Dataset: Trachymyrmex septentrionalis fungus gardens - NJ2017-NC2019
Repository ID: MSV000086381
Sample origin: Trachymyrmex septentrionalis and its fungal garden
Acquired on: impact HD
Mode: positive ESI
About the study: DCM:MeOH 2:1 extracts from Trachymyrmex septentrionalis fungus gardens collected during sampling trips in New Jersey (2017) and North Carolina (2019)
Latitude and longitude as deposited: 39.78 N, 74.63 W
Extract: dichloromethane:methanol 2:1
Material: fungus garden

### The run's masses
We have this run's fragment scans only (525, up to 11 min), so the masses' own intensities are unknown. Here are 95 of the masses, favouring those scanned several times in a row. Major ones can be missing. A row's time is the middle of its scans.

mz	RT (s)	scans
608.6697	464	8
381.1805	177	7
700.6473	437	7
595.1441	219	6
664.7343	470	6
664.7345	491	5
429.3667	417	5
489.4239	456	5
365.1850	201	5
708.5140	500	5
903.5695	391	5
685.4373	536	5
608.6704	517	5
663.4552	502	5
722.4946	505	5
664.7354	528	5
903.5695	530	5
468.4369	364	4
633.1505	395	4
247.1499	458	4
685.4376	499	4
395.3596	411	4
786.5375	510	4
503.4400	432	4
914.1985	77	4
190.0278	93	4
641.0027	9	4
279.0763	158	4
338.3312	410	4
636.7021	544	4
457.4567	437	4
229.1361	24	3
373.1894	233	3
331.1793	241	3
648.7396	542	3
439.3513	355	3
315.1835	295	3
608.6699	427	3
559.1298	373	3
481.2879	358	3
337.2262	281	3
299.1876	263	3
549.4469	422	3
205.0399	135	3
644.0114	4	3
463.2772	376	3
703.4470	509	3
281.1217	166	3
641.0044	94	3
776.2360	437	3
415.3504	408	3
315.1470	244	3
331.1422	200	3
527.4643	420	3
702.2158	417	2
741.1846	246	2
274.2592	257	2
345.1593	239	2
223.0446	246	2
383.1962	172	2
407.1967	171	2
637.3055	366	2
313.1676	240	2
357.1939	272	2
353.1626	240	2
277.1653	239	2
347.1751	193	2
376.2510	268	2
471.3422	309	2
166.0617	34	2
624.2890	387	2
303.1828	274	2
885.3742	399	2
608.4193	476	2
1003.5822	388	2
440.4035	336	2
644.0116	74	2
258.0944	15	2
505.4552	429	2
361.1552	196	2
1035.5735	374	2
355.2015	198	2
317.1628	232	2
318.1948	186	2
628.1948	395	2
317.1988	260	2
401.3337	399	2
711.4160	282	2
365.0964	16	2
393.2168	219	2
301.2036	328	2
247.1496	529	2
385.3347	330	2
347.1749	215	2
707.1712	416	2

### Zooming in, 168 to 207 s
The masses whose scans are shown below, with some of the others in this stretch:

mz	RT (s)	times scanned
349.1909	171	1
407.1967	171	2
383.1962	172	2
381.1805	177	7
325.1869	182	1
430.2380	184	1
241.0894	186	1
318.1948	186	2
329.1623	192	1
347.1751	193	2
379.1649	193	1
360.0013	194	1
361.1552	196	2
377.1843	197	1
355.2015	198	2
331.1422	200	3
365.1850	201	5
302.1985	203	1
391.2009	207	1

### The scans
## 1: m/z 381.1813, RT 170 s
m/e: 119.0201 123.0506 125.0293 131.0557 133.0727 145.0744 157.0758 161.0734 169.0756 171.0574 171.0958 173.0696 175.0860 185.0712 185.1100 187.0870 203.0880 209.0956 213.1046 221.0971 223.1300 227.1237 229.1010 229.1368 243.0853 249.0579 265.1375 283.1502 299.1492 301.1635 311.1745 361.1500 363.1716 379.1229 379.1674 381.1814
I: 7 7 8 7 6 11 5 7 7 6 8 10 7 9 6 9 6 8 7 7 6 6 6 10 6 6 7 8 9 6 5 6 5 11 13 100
Ion formula probably C22H25N2O4+.

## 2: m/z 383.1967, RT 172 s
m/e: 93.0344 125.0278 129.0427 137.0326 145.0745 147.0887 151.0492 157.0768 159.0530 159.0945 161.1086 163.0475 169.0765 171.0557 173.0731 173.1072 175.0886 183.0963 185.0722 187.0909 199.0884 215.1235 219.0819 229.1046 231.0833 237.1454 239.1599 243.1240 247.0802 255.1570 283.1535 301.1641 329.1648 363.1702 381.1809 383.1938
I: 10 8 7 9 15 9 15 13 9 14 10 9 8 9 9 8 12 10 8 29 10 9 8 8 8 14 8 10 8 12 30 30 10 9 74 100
Precursor loses 3 H2O to 329.1648. Low-mass fragments fit 173.1072 C11H13N2+, 169.0765 C11H9N2+. Formula: undetermined. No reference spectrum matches.

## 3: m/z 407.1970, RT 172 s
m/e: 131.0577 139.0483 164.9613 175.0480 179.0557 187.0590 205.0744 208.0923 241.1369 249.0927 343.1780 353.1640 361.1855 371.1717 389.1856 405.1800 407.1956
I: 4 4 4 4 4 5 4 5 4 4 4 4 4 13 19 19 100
Precursor loses H2O to 389.1856, 3 H2O to 353.1640. Formula: undetermined. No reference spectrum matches.

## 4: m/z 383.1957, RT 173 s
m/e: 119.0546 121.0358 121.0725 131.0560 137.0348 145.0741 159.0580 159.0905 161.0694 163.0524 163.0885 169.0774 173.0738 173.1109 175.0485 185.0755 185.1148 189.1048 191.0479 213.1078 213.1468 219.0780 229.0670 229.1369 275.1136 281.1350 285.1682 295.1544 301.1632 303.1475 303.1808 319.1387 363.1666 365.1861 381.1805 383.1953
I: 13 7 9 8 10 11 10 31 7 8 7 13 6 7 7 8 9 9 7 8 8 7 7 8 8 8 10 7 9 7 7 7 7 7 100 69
Ion formula probably C22H27N2O4+. This scan alone may not settle the call.

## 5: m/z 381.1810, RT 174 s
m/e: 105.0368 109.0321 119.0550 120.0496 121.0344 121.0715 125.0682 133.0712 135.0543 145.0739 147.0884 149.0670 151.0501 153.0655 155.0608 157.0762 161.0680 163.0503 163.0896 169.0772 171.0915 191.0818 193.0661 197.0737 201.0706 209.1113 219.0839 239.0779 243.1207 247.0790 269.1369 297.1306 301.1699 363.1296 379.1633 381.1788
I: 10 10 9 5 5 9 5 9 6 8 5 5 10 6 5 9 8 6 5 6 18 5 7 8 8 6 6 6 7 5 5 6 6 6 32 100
The ion is C22H25N2O4+. This scan alone may not settle the call.

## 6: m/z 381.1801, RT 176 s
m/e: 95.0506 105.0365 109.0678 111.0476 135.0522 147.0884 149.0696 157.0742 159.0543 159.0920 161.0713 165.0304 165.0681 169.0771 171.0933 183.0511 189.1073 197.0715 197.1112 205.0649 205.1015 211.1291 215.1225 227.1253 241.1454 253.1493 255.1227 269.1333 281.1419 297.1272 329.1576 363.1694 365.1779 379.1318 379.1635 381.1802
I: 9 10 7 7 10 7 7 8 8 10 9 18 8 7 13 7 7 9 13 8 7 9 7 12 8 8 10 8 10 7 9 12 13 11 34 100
Ion formula probably C22H25N2O4+. This scan alone may not settle the call.

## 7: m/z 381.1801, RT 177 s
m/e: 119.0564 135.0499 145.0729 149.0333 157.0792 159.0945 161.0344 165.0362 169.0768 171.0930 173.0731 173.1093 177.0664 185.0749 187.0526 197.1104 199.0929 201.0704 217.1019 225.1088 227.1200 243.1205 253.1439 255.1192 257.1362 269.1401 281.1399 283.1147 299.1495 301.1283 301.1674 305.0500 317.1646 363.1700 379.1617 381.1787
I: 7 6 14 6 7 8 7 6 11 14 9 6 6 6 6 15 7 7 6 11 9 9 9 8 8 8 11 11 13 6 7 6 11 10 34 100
Ion formula probably C22H25N2O4+. This scan alone may not settle the call.

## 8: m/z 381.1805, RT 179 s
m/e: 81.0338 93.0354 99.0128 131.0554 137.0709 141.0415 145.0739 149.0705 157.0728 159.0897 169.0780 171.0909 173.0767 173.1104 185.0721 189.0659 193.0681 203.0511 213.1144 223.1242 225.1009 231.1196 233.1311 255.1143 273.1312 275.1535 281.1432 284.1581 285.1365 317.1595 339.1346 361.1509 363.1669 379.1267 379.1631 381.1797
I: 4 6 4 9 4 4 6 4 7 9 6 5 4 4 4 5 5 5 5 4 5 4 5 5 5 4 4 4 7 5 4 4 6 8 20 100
Ion formula probably C22H25N2O4+. This scan alone may not settle the call.

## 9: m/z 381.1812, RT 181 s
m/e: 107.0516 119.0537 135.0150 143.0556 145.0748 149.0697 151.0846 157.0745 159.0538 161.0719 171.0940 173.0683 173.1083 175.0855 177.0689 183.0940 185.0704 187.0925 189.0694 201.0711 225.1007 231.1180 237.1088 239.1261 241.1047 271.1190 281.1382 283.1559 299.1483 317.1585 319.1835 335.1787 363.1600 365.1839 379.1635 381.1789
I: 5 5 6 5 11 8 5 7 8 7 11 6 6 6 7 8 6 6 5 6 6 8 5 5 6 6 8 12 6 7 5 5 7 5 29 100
The ion is C22H25N2O4+. This scan alone may not settle the call.

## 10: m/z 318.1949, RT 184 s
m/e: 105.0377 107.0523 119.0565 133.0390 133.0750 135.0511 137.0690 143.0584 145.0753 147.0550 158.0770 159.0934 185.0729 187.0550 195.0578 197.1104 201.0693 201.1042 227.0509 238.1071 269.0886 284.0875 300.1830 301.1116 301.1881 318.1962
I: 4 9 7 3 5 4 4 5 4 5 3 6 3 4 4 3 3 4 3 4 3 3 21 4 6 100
Precursor loses H2O to 300.1830. Formula: undetermined. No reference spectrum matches.

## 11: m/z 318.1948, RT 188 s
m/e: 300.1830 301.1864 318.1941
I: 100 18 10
Precursor loses H2O to 300.1830. Tentative formulas, best first: C15H29ClN3O2+, score 0.15. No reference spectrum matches.

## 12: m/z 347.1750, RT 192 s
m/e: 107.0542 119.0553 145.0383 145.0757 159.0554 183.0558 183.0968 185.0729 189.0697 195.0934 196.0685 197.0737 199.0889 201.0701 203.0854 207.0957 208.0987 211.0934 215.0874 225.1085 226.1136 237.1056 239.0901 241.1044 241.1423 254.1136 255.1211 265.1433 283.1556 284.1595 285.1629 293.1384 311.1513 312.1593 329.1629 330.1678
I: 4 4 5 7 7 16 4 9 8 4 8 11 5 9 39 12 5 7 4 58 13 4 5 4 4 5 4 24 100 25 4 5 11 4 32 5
Precursor loses H2O to 329.1629. Low-mass fragments fit 145.0757 C9H9N2+. Formula: undetermined. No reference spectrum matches.

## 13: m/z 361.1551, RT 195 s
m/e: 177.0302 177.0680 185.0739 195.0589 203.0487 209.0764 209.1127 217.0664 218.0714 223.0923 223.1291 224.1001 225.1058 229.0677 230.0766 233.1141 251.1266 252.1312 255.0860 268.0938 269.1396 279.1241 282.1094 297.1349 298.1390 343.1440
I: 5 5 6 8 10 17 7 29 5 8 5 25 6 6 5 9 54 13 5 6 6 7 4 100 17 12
Ion formula probably C19H22FN2O4+. This scan alone may not settle the call.

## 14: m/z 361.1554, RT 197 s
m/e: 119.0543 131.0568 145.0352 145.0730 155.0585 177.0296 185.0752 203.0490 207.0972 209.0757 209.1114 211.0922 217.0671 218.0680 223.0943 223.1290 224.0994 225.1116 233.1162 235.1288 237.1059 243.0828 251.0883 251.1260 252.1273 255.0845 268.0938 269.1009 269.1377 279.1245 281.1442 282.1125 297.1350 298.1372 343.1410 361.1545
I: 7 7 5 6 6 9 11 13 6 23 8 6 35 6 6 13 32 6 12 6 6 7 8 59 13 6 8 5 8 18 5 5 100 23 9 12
C19H22FN2O4+; most likely C19H21FN2O4 as [M+H]+. No structure assigned. This scan alone may not settle the call.
Possible structures for C19H21FN2O4 [M+H]+ (probability): nadifloxacin, CC1CCc2c(N3CCC(O)CC3)c(F)cc3c(=O)c(C(=O)O)cn1c23 0.25 | CC1C(=O)Cc2c(N3CCC(O)CC3)c(F)cc3c2N1C=CC3C(=O)O 0.05 | none of these 0.70
Assigned peaks: m/z 177.0296 C8H5N2O3+ | m/z 185.0752 C13H10F+ | m/z 209.0757 C15H10F+ | m/z 211.0922 C15H12F+ | m/z 224.0994 C16H13F+• | m/z 225.1116 C12H17O4+ | m/z 279.1245 C18H17NO2+• | m/z 281.1442 C18H18FN2+ (CH4O4 lost) | m/z 282.1125 C17H16NO3+ (C2H6FNO lost) | m/z 297.1350 C18H19NO3+• | m/z 361.1545 precursor

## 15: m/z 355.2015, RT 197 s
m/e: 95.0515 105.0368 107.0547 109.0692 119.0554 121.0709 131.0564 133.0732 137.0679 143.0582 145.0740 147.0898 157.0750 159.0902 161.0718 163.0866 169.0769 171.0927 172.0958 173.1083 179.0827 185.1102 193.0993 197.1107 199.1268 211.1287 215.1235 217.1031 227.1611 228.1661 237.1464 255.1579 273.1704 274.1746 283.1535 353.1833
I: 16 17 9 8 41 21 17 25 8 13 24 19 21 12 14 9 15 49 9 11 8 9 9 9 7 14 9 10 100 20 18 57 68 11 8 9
Ion formula probably C21H27N2O3+. Another ion of the same compound would help confirm this.

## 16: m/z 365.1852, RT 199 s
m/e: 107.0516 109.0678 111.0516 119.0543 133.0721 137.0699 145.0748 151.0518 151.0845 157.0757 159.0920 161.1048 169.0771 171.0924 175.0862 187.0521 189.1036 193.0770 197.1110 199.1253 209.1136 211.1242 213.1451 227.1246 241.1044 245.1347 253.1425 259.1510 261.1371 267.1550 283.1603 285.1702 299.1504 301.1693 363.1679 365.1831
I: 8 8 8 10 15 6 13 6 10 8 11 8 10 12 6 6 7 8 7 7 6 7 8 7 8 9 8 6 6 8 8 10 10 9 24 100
Precursor loses CH2O2 + H2O to 301.1693. Low-mass fragments fit 159.0920 C10H11N2+, 157.0757 C10H9N2+. Formula: undetermined. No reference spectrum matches.

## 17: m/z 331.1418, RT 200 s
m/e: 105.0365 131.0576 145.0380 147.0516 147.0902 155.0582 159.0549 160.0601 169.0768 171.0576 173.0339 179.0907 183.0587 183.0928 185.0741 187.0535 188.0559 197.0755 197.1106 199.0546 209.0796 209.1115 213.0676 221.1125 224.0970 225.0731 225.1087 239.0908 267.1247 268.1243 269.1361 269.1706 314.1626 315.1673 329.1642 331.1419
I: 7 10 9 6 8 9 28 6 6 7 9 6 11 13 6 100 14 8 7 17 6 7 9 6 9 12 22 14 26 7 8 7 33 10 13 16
Precursor loses CH2O2 + H2O to 267.1247. Low-mass fragments fit 159.0549 C9H7N2O+. Formula: undetermined. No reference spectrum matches.

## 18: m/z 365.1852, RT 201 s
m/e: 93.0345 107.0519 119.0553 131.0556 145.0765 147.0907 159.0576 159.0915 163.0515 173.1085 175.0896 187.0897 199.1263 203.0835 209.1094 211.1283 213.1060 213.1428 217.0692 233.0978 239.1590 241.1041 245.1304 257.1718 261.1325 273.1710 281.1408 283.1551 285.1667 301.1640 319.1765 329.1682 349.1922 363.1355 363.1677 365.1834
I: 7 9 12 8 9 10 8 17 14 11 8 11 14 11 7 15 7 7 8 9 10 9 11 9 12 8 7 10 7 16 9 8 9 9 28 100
Low-mass fragments fit 159.0915 C10H11N2+, 145.0765 C9H9N2+. Formula: undetermined. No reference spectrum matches.

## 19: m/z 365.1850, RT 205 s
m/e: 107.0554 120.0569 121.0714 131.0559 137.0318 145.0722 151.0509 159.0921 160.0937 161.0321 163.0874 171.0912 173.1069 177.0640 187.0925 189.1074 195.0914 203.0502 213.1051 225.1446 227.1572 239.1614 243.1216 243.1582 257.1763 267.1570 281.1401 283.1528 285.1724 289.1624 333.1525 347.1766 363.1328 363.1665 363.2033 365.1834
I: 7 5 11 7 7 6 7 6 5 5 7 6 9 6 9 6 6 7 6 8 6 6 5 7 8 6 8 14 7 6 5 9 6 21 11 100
Low-mass fragments fit 173.1069 C11H13N2+, 171.0912 C11H11N2+, 159.0921 C10H11N2+. Formula: undetermined. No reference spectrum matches.

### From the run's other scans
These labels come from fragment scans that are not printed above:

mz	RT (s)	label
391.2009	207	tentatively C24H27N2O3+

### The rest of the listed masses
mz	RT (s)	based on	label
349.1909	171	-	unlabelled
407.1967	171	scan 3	unlabelled
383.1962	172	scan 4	tentatively C22H27N2O4+
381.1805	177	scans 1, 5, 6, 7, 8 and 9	tentatively C22H25N2O4+
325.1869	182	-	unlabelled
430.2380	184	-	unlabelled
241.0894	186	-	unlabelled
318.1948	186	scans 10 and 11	unlabelled
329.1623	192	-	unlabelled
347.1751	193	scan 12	unlabelled
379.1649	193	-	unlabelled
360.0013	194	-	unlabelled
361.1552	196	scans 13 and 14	probably C19H21FN2O4 [M+H]+
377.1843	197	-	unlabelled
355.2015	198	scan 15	tentatively C21H27N2O3+
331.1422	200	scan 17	unlabelled
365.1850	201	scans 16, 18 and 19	unlabelled
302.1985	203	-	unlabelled